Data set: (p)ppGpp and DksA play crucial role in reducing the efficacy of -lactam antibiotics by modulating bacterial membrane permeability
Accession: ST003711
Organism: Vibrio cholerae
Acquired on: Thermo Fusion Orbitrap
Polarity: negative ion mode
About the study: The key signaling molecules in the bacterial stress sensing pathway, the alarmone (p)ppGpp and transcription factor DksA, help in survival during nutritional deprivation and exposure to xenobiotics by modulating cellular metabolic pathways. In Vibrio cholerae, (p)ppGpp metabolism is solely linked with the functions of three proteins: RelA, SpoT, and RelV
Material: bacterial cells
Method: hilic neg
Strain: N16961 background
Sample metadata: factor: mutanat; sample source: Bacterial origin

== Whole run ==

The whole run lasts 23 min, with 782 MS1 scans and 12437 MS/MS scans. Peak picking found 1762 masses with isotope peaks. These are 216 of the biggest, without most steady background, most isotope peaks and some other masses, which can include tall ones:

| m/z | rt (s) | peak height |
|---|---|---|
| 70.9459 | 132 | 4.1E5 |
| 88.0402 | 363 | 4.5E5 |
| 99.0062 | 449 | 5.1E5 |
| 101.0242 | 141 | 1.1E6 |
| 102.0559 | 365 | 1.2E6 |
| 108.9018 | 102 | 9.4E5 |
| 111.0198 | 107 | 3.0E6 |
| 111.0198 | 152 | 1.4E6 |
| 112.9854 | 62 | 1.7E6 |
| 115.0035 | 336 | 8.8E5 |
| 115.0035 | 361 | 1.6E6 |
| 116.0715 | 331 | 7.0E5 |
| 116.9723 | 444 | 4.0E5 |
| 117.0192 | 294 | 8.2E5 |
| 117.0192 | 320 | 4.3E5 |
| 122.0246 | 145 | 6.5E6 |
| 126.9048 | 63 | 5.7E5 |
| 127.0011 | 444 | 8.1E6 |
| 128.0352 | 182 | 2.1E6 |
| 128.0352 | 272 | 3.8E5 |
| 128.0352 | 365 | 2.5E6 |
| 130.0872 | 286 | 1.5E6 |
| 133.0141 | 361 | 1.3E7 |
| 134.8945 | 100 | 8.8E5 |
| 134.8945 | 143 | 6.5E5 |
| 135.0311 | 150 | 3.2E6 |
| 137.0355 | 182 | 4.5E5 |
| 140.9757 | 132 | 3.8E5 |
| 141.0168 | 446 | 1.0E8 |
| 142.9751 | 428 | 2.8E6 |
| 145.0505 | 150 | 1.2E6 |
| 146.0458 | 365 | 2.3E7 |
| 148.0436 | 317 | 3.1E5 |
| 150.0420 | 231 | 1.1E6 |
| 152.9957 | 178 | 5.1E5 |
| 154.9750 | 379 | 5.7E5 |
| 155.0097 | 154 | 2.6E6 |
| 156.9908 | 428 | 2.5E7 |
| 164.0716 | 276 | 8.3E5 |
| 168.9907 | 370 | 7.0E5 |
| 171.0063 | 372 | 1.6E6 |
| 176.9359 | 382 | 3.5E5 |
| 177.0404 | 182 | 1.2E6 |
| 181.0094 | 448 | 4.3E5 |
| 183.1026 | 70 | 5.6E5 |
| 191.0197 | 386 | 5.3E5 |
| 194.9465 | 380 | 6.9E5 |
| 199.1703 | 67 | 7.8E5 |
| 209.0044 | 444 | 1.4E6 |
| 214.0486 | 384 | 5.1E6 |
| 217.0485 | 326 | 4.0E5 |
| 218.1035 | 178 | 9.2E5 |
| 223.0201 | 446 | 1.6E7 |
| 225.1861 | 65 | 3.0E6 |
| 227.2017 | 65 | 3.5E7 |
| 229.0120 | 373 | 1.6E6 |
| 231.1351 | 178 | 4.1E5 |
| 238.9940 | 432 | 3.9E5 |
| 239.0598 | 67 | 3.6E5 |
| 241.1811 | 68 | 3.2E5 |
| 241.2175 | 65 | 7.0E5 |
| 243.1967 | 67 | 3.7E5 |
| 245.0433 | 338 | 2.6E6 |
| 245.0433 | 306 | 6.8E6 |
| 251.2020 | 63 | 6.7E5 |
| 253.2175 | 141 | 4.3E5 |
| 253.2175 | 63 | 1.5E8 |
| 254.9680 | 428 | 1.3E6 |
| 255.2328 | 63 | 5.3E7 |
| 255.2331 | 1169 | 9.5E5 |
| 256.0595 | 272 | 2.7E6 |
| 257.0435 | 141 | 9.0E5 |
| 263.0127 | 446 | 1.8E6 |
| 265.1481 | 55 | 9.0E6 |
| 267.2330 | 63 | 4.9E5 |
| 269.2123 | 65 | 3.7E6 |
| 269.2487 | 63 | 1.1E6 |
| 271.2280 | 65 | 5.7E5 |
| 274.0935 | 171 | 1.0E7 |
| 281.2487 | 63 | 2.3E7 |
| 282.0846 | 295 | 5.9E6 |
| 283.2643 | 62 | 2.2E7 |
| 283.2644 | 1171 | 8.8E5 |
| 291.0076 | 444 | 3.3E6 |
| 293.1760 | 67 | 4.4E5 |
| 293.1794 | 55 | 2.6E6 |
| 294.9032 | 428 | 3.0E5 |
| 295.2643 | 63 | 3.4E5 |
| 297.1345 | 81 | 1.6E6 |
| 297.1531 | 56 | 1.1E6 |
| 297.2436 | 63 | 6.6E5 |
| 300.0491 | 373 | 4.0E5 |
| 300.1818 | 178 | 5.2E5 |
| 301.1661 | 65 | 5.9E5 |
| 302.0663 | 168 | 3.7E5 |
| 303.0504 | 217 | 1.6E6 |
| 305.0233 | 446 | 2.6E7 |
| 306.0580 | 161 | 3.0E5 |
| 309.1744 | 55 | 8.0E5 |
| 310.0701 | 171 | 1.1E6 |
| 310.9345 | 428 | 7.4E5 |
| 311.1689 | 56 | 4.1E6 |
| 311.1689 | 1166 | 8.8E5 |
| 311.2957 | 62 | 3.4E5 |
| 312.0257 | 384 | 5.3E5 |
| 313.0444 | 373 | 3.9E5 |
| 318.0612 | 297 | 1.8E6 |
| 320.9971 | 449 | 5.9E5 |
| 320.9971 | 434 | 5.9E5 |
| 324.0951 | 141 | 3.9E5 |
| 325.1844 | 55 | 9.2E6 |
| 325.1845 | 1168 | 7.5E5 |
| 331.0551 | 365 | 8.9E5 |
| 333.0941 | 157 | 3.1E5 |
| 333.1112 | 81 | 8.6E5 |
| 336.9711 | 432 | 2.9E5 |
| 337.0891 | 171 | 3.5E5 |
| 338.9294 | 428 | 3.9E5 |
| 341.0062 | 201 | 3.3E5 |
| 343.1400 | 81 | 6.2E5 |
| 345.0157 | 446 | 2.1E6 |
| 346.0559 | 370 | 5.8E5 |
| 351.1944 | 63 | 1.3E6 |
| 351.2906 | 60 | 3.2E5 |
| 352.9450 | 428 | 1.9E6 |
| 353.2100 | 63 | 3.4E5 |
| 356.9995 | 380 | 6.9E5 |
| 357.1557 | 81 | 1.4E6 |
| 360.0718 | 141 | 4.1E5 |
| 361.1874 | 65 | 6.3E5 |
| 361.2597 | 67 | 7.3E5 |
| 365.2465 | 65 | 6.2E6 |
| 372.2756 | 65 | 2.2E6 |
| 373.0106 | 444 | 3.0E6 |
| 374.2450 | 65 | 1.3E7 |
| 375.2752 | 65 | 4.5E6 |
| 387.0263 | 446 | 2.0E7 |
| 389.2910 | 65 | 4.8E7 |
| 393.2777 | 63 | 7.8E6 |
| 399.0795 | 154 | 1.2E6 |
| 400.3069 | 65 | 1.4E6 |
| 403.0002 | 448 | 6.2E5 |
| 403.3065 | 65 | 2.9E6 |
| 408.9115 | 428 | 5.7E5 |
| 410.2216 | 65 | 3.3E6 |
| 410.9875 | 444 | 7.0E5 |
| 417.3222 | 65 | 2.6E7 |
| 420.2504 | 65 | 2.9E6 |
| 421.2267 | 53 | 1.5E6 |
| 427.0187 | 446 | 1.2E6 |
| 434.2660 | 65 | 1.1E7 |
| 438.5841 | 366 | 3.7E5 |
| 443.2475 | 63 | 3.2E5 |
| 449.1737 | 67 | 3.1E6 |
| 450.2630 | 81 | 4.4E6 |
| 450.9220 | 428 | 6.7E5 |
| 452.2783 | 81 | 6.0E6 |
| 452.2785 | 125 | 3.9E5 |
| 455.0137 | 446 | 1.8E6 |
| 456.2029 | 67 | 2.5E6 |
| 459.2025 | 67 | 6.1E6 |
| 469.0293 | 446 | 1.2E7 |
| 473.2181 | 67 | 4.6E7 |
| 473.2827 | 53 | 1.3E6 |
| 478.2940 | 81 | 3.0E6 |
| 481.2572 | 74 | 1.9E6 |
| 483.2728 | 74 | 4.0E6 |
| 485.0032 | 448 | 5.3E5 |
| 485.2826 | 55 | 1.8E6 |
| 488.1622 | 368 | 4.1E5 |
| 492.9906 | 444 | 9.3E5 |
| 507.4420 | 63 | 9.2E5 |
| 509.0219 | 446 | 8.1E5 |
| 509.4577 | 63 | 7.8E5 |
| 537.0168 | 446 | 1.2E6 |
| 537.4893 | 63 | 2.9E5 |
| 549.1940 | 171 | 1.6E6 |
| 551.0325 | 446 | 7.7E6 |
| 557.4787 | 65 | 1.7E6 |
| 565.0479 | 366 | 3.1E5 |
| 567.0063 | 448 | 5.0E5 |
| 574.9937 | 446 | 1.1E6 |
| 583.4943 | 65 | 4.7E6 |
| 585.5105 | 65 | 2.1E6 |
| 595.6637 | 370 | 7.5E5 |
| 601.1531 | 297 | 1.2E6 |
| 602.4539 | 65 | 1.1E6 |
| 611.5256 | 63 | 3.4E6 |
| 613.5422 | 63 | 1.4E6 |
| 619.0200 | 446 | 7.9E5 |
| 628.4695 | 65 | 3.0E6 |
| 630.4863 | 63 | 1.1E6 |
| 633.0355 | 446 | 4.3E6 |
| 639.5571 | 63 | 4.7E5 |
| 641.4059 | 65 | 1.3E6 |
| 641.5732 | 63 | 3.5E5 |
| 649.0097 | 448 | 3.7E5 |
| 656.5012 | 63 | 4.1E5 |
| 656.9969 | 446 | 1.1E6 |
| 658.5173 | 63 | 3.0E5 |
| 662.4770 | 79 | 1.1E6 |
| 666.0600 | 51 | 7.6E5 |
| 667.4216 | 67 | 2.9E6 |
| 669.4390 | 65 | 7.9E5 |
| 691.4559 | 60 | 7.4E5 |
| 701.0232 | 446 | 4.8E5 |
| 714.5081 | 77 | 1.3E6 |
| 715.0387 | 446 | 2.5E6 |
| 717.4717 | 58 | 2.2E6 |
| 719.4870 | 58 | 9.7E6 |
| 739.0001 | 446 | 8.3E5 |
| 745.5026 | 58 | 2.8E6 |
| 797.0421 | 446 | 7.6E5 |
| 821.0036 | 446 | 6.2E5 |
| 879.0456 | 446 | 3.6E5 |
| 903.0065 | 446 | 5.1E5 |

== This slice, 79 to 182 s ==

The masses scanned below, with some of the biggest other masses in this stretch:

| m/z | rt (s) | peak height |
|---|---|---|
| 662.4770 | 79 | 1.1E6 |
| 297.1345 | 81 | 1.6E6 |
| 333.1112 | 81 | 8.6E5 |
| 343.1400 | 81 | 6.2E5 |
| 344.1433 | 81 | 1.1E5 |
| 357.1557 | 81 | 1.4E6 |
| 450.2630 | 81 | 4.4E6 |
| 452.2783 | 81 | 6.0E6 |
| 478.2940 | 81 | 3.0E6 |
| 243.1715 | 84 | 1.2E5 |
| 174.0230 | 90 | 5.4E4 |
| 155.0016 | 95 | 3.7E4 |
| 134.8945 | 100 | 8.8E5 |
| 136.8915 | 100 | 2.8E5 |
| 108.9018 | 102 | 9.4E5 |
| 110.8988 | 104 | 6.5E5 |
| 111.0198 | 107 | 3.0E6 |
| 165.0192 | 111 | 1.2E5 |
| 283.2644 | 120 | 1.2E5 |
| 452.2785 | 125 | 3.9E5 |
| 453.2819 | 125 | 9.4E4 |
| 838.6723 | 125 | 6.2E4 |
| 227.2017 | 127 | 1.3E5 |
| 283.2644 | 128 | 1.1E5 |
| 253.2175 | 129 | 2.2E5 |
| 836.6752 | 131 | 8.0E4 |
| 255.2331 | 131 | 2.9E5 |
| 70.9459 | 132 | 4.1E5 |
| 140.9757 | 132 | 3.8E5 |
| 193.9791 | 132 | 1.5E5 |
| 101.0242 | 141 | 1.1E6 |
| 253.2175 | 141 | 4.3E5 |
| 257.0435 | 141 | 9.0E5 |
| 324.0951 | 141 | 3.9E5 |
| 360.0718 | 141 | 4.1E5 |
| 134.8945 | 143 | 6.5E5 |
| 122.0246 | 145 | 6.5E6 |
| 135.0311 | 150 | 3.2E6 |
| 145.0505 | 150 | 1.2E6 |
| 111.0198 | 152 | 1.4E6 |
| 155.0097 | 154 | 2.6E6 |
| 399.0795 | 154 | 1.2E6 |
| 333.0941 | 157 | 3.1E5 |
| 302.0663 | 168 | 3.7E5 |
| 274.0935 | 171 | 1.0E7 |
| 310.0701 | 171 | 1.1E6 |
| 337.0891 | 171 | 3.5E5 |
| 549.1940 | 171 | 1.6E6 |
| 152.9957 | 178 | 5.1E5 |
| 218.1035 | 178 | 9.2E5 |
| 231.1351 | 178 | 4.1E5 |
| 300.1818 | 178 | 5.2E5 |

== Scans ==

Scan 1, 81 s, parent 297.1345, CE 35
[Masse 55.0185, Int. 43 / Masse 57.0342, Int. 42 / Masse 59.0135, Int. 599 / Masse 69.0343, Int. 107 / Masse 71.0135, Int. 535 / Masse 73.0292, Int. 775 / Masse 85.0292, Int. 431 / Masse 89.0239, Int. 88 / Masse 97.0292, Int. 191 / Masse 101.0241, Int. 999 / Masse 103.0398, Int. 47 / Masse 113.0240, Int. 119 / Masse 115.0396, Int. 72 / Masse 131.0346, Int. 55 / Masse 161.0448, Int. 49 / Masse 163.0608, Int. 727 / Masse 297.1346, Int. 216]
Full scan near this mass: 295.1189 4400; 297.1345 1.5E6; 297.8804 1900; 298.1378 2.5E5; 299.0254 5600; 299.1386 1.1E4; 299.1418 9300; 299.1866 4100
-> Ion formula C15H21O6-; adduct and structure open. Confidence 1.00.
Annotated peaks: 55.0185: C3H3O-; 57.0342: C3H5O-; 59.0135: C2H3O2-; 69.0343: C4H5O-; 71.0135: C3H3O2-; 73.0292: C3H5O2-; 85.0292: C4H5O2-; 89.0239: C3H5O3-; 97.0292: C5H5O2-; 101.0241: C4H5O3- (C11H16O3 lost); 103.0398: C4H7O3- (C11H14O3 lost); 113.0240: C5H5O3- (C10H16O3 lost); 115.0396: C5H7O3- (C10H14O3 lost); 131.0346: C5H7O4- (C10H14O2 lost); 161.0448: C6H9O5- (C9H12O lost); 163.0608: C6H11O5- (C9H10O lost); 297.1346: C15H21O6- (precursor)

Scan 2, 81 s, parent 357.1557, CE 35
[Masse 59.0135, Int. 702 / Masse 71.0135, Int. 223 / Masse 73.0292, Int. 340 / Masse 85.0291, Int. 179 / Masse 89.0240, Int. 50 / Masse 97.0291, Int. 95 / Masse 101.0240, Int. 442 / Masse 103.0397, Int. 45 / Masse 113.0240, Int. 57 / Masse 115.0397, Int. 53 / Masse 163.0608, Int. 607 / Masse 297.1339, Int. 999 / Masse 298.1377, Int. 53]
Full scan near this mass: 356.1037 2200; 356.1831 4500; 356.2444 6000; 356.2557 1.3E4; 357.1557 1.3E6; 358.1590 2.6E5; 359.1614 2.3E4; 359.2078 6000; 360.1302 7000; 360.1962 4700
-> Ion formula C17H25O8-; adduct and structure open. Confidence 1.00.
Annotated peaks: 59.0135: C2H3O2-; 71.0135: C3H3O2-; 73.0292: C3H5O2-; 85.0291: C4H5O2-; 89.0240: C3H5O3-; 97.0291: C5H5O2-; 101.0240: C4H5O3-; 103.0397: C4H7O3-; 113.0240: C5H5O3-; 115.0397: C5H7O3-; 163.0608: C6H11O5- (C11H14O3 lost); 297.1339: C15H21O6- (C2H4O2 lost)

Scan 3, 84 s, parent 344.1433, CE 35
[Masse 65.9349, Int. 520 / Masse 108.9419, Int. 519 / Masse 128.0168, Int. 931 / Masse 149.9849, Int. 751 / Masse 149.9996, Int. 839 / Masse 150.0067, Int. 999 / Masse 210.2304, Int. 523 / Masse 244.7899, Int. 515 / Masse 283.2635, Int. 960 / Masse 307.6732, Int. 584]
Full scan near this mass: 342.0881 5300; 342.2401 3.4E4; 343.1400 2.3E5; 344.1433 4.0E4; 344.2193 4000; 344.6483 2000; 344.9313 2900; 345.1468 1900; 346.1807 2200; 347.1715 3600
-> Ion formula C16H23O8-; adduct and structure open. What was isolated is the M+1 isotope of that ion.

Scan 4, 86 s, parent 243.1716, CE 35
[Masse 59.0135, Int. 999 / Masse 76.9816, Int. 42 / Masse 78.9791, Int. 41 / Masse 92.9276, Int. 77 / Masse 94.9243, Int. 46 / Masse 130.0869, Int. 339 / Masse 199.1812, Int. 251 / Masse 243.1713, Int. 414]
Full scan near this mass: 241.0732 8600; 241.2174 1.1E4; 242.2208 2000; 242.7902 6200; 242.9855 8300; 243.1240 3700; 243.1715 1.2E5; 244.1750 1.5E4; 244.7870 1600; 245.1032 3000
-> Ion C12H23N2O3-, likely [M-H]- of C12H24N2O3; structure open. Confidence 0.70.
Annotated peaks: 59.0135: C2H3O2- (C10H20N2O lost); 130.0869: C6H12NO2- (C6H11NO lost); 199.1812: C11H23N2O- (CO2 lost); 243.1713: C12H23N2O3- (precursor)

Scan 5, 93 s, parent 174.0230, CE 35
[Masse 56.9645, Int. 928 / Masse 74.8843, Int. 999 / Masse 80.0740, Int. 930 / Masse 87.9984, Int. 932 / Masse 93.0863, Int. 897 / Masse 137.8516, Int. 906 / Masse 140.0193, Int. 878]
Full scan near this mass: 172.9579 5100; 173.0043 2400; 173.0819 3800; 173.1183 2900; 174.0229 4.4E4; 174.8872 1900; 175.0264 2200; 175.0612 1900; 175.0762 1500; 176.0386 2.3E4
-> Ion formula probably C6H8NO3S-. Another ion of the same compound would help confirm this. Much of the strong signal is not assigned to this ion.

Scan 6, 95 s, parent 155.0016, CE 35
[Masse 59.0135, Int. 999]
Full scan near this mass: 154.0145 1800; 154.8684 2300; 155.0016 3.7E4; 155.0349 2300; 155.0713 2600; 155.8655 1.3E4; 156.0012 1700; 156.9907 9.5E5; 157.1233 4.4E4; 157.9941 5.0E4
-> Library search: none. Tentative formulas, best first: C3H7O5S- 0.56. Top candidate: [M-H]- of C3H8O5S.

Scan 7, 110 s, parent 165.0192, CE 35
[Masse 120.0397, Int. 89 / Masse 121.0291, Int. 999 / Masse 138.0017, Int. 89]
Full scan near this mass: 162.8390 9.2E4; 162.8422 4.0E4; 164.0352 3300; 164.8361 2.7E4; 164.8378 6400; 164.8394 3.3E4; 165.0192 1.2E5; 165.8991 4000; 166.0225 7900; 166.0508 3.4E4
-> Ion C8H5O4-, likely [M-H]- of C8H6O4; structure open. Confidence 0.90.
Annotated peaks: 121.0291: C7H5O2- (CO2 lost)

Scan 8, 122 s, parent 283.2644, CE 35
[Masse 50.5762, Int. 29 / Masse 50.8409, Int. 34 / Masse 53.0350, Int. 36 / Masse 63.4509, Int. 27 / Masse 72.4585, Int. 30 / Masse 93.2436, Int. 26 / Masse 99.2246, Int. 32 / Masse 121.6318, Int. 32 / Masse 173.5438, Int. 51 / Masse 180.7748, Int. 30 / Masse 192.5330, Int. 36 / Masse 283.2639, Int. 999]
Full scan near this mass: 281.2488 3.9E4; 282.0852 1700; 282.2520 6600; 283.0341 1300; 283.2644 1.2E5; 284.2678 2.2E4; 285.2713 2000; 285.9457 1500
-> Ion formula probably C18H35O2-. This scan alone may not settle the call.

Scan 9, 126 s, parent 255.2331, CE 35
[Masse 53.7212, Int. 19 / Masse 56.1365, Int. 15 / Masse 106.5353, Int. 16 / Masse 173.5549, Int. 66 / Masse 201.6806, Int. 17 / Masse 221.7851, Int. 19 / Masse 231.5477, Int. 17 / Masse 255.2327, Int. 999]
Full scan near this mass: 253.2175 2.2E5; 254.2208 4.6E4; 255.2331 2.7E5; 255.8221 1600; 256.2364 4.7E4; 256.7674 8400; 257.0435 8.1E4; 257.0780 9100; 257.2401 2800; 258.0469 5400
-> Ion formula probably C16H31O2-. This scan alone may not settle the call.

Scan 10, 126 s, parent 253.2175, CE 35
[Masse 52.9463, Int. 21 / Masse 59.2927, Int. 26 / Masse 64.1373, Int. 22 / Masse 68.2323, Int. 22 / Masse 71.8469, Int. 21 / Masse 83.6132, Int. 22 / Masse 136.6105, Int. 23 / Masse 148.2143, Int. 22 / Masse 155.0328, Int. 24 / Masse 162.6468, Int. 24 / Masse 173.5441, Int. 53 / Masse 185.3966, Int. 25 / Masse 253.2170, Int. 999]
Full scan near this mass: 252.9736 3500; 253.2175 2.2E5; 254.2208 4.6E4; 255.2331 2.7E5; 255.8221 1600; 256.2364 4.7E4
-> Ion formula probably C16H29O2-. This scan alone may not settle the call.

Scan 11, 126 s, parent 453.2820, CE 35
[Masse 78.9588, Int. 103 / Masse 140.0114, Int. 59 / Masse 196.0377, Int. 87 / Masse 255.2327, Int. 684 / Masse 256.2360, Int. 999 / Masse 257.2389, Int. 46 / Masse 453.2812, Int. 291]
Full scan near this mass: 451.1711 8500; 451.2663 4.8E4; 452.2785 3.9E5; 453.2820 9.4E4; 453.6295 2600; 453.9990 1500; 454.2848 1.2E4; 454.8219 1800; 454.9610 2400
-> Ion formula C21H43NO7P-; adduct and structure open. What was isolated is the M+1 isotope of that ion.

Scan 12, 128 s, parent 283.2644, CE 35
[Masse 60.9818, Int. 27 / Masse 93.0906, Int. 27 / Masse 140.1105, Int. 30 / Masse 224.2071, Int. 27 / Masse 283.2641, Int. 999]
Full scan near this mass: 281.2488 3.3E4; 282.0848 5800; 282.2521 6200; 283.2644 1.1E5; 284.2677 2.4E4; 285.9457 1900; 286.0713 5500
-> Ion formula probably C18H35O2-.

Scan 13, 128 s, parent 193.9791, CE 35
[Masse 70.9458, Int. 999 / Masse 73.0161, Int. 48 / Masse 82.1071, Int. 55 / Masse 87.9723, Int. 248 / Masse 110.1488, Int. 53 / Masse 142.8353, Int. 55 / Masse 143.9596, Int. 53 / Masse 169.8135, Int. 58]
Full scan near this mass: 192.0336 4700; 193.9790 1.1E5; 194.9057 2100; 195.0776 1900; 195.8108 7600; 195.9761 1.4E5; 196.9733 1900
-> Reads as inorganic or metal-containing ion. Confidence 0.65.

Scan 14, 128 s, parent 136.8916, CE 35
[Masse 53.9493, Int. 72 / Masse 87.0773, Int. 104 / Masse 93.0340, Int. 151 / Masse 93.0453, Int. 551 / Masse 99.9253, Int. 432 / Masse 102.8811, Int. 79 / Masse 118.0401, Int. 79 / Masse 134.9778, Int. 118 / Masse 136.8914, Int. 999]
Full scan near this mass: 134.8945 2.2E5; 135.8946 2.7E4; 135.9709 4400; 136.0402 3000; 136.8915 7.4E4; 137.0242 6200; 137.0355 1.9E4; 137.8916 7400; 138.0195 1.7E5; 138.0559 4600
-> Reads as inorganic or metal-containing ion. This scan alone may not settle the call. Confidence 0.78.

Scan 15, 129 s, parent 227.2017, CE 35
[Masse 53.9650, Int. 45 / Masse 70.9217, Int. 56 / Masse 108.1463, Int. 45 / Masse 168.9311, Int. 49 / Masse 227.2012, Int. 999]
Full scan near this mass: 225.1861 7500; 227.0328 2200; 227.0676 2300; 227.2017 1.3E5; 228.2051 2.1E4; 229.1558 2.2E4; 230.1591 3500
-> Ion formula probably C14H27O2-.

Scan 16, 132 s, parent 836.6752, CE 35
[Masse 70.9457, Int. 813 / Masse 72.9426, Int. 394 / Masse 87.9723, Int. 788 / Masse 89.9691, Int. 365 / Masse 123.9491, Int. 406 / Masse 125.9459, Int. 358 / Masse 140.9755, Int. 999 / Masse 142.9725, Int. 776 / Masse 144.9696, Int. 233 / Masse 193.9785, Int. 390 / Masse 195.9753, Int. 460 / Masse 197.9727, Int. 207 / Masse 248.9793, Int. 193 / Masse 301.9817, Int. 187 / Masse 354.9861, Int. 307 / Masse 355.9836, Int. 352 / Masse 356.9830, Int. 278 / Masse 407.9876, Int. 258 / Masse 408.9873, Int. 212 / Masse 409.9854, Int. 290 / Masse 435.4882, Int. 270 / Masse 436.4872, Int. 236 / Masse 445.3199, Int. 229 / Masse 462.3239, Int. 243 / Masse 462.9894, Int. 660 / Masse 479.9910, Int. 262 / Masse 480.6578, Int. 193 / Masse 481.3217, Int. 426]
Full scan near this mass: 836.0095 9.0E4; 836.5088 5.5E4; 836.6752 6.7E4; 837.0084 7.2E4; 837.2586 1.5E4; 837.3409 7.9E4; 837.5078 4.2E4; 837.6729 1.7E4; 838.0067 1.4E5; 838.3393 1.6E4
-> Reads as multiply charged ion. Another ion of the same compound would help confirm this. Confidence 0.90. The spectrum may be mixed.

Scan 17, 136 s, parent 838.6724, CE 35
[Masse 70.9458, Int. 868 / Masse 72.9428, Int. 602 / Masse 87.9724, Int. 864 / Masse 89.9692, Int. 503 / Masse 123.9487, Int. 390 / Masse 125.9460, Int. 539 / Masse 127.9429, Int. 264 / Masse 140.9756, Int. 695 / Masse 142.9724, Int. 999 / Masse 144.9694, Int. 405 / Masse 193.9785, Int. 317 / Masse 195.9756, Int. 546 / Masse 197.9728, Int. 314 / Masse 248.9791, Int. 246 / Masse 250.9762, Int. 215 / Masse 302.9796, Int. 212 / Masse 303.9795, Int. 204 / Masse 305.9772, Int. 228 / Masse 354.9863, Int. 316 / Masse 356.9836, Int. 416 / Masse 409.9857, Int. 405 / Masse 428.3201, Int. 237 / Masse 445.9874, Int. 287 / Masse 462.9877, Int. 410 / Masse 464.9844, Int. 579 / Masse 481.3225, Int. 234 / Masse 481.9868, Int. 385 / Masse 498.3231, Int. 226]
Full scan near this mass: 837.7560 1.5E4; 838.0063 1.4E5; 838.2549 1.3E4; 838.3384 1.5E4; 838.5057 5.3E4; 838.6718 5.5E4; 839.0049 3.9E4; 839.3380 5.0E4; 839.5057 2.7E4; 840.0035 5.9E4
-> Reads as multiply charged ion. Another ion of the same compound would help confirm this. Confidence 0.90. The spectrum may be mixed.

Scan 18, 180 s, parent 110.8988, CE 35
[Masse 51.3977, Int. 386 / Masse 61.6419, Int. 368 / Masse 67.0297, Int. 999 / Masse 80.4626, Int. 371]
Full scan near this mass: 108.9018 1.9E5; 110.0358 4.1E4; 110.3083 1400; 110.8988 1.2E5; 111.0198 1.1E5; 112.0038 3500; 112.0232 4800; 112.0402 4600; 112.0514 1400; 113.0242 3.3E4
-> Reads as inorganic or metal-containing ion. This scan alone may not settle the call. Confidence 0.78.

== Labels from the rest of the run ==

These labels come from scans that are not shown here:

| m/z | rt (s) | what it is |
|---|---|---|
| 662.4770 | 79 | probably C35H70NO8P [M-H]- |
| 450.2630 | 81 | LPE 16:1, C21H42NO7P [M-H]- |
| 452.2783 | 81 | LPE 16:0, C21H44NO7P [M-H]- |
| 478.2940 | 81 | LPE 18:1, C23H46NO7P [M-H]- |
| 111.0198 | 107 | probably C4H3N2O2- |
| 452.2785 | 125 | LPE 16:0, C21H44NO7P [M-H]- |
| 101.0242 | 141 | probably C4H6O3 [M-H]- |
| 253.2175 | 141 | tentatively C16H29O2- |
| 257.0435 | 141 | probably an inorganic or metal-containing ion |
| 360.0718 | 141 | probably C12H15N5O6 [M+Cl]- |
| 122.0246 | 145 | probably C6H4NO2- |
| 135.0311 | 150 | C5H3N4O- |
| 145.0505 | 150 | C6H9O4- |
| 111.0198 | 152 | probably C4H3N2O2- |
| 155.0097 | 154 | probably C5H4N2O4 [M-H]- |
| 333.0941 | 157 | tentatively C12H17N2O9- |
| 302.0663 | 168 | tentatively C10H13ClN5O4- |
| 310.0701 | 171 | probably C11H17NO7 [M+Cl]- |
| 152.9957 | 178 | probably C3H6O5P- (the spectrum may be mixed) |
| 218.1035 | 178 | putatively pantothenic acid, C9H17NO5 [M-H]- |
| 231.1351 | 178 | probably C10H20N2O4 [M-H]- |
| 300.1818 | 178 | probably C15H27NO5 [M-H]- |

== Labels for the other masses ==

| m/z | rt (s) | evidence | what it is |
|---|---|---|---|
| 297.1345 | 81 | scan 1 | C15H21O6-, which with 343.1400 and 333.1112 fits [M-H]- of C15H22O6 |
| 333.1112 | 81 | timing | probably [M+Cl]- of the molecule that gives 297.1345 (C15H22O6) |
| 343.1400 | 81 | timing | probably [M+HCOO]- of the molecule that gives 297.1345 (C15H22O6) |
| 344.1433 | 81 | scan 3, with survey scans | probably an isotope peak of 343.1400 |
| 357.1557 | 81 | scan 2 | C17H25O8- |
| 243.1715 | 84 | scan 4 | probably C12H24N2O3 [M-H]- |
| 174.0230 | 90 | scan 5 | tentatively C6H8NO3S- (the spectrum may be mixed) |
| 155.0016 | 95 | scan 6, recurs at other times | no label (perhaps background, or a peak's tail) |
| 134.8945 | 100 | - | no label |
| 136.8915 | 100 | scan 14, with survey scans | probably an isotope peak of 134.8945 |
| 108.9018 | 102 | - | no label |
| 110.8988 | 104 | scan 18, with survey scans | probably an isotope peak of 108.9018 |
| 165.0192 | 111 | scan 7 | probably C8H6O4 [M-H]- |
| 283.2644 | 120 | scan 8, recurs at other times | tentatively C18H35O2- (perhaps background, or a peak's tail) |
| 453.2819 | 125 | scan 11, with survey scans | probably an isotope peak of 452.2785 |
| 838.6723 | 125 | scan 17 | probably a multiply charged ion |
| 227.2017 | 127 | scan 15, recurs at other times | tentatively C14H27O2- (perhaps background, or a peak's tail) |
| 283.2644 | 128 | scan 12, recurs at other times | tentatively C18H35O2- (perhaps background, or a peak's tail) |
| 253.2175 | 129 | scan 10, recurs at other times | tentatively C16H29O2- (perhaps background, or a peak's tail) |
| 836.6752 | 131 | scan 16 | probably a multiply charged ion |
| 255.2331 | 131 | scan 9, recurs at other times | tentatively C16H31O2- (perhaps background, or a peak's tail) |
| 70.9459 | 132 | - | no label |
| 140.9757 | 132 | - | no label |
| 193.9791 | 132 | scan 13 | probably an inorganic or metal-containing ion |
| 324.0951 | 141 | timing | probably [M-H]- of the molecule that gives 360.0718 (C12H15N5O6) |
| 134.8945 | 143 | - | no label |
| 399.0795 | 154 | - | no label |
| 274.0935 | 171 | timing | probably [M-H]- of the molecule that gives 310.0701 (C11H17NO7) |
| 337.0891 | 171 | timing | probably [M+NO3]- of the molecule that gives 310.0701 (C11H17NO7) |
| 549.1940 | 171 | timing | probably [2M-H]- of the molecule that gives 310.0701 (C11H17NO7) |

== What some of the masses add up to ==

- At 81 s, 3 masses probably come from one molecule, C15H22O6: 297.1345 [M-H]-, 343.1400 [M+HCOO]- and 333.1112 [M+Cl]-.
- At 141 s, 2 masses probably come from one molecule, C12H15N5O6: 360.0718 [M+Cl]- and 324.0951 [M-H]-.
- At 171 s, 4 masses probably come from one molecule, C11H17NO7: 310.0701 [M+Cl]-, 274.0935 [M-H]-, 337.0891 [M+NO3]- and 549.1940 [2M-H]-.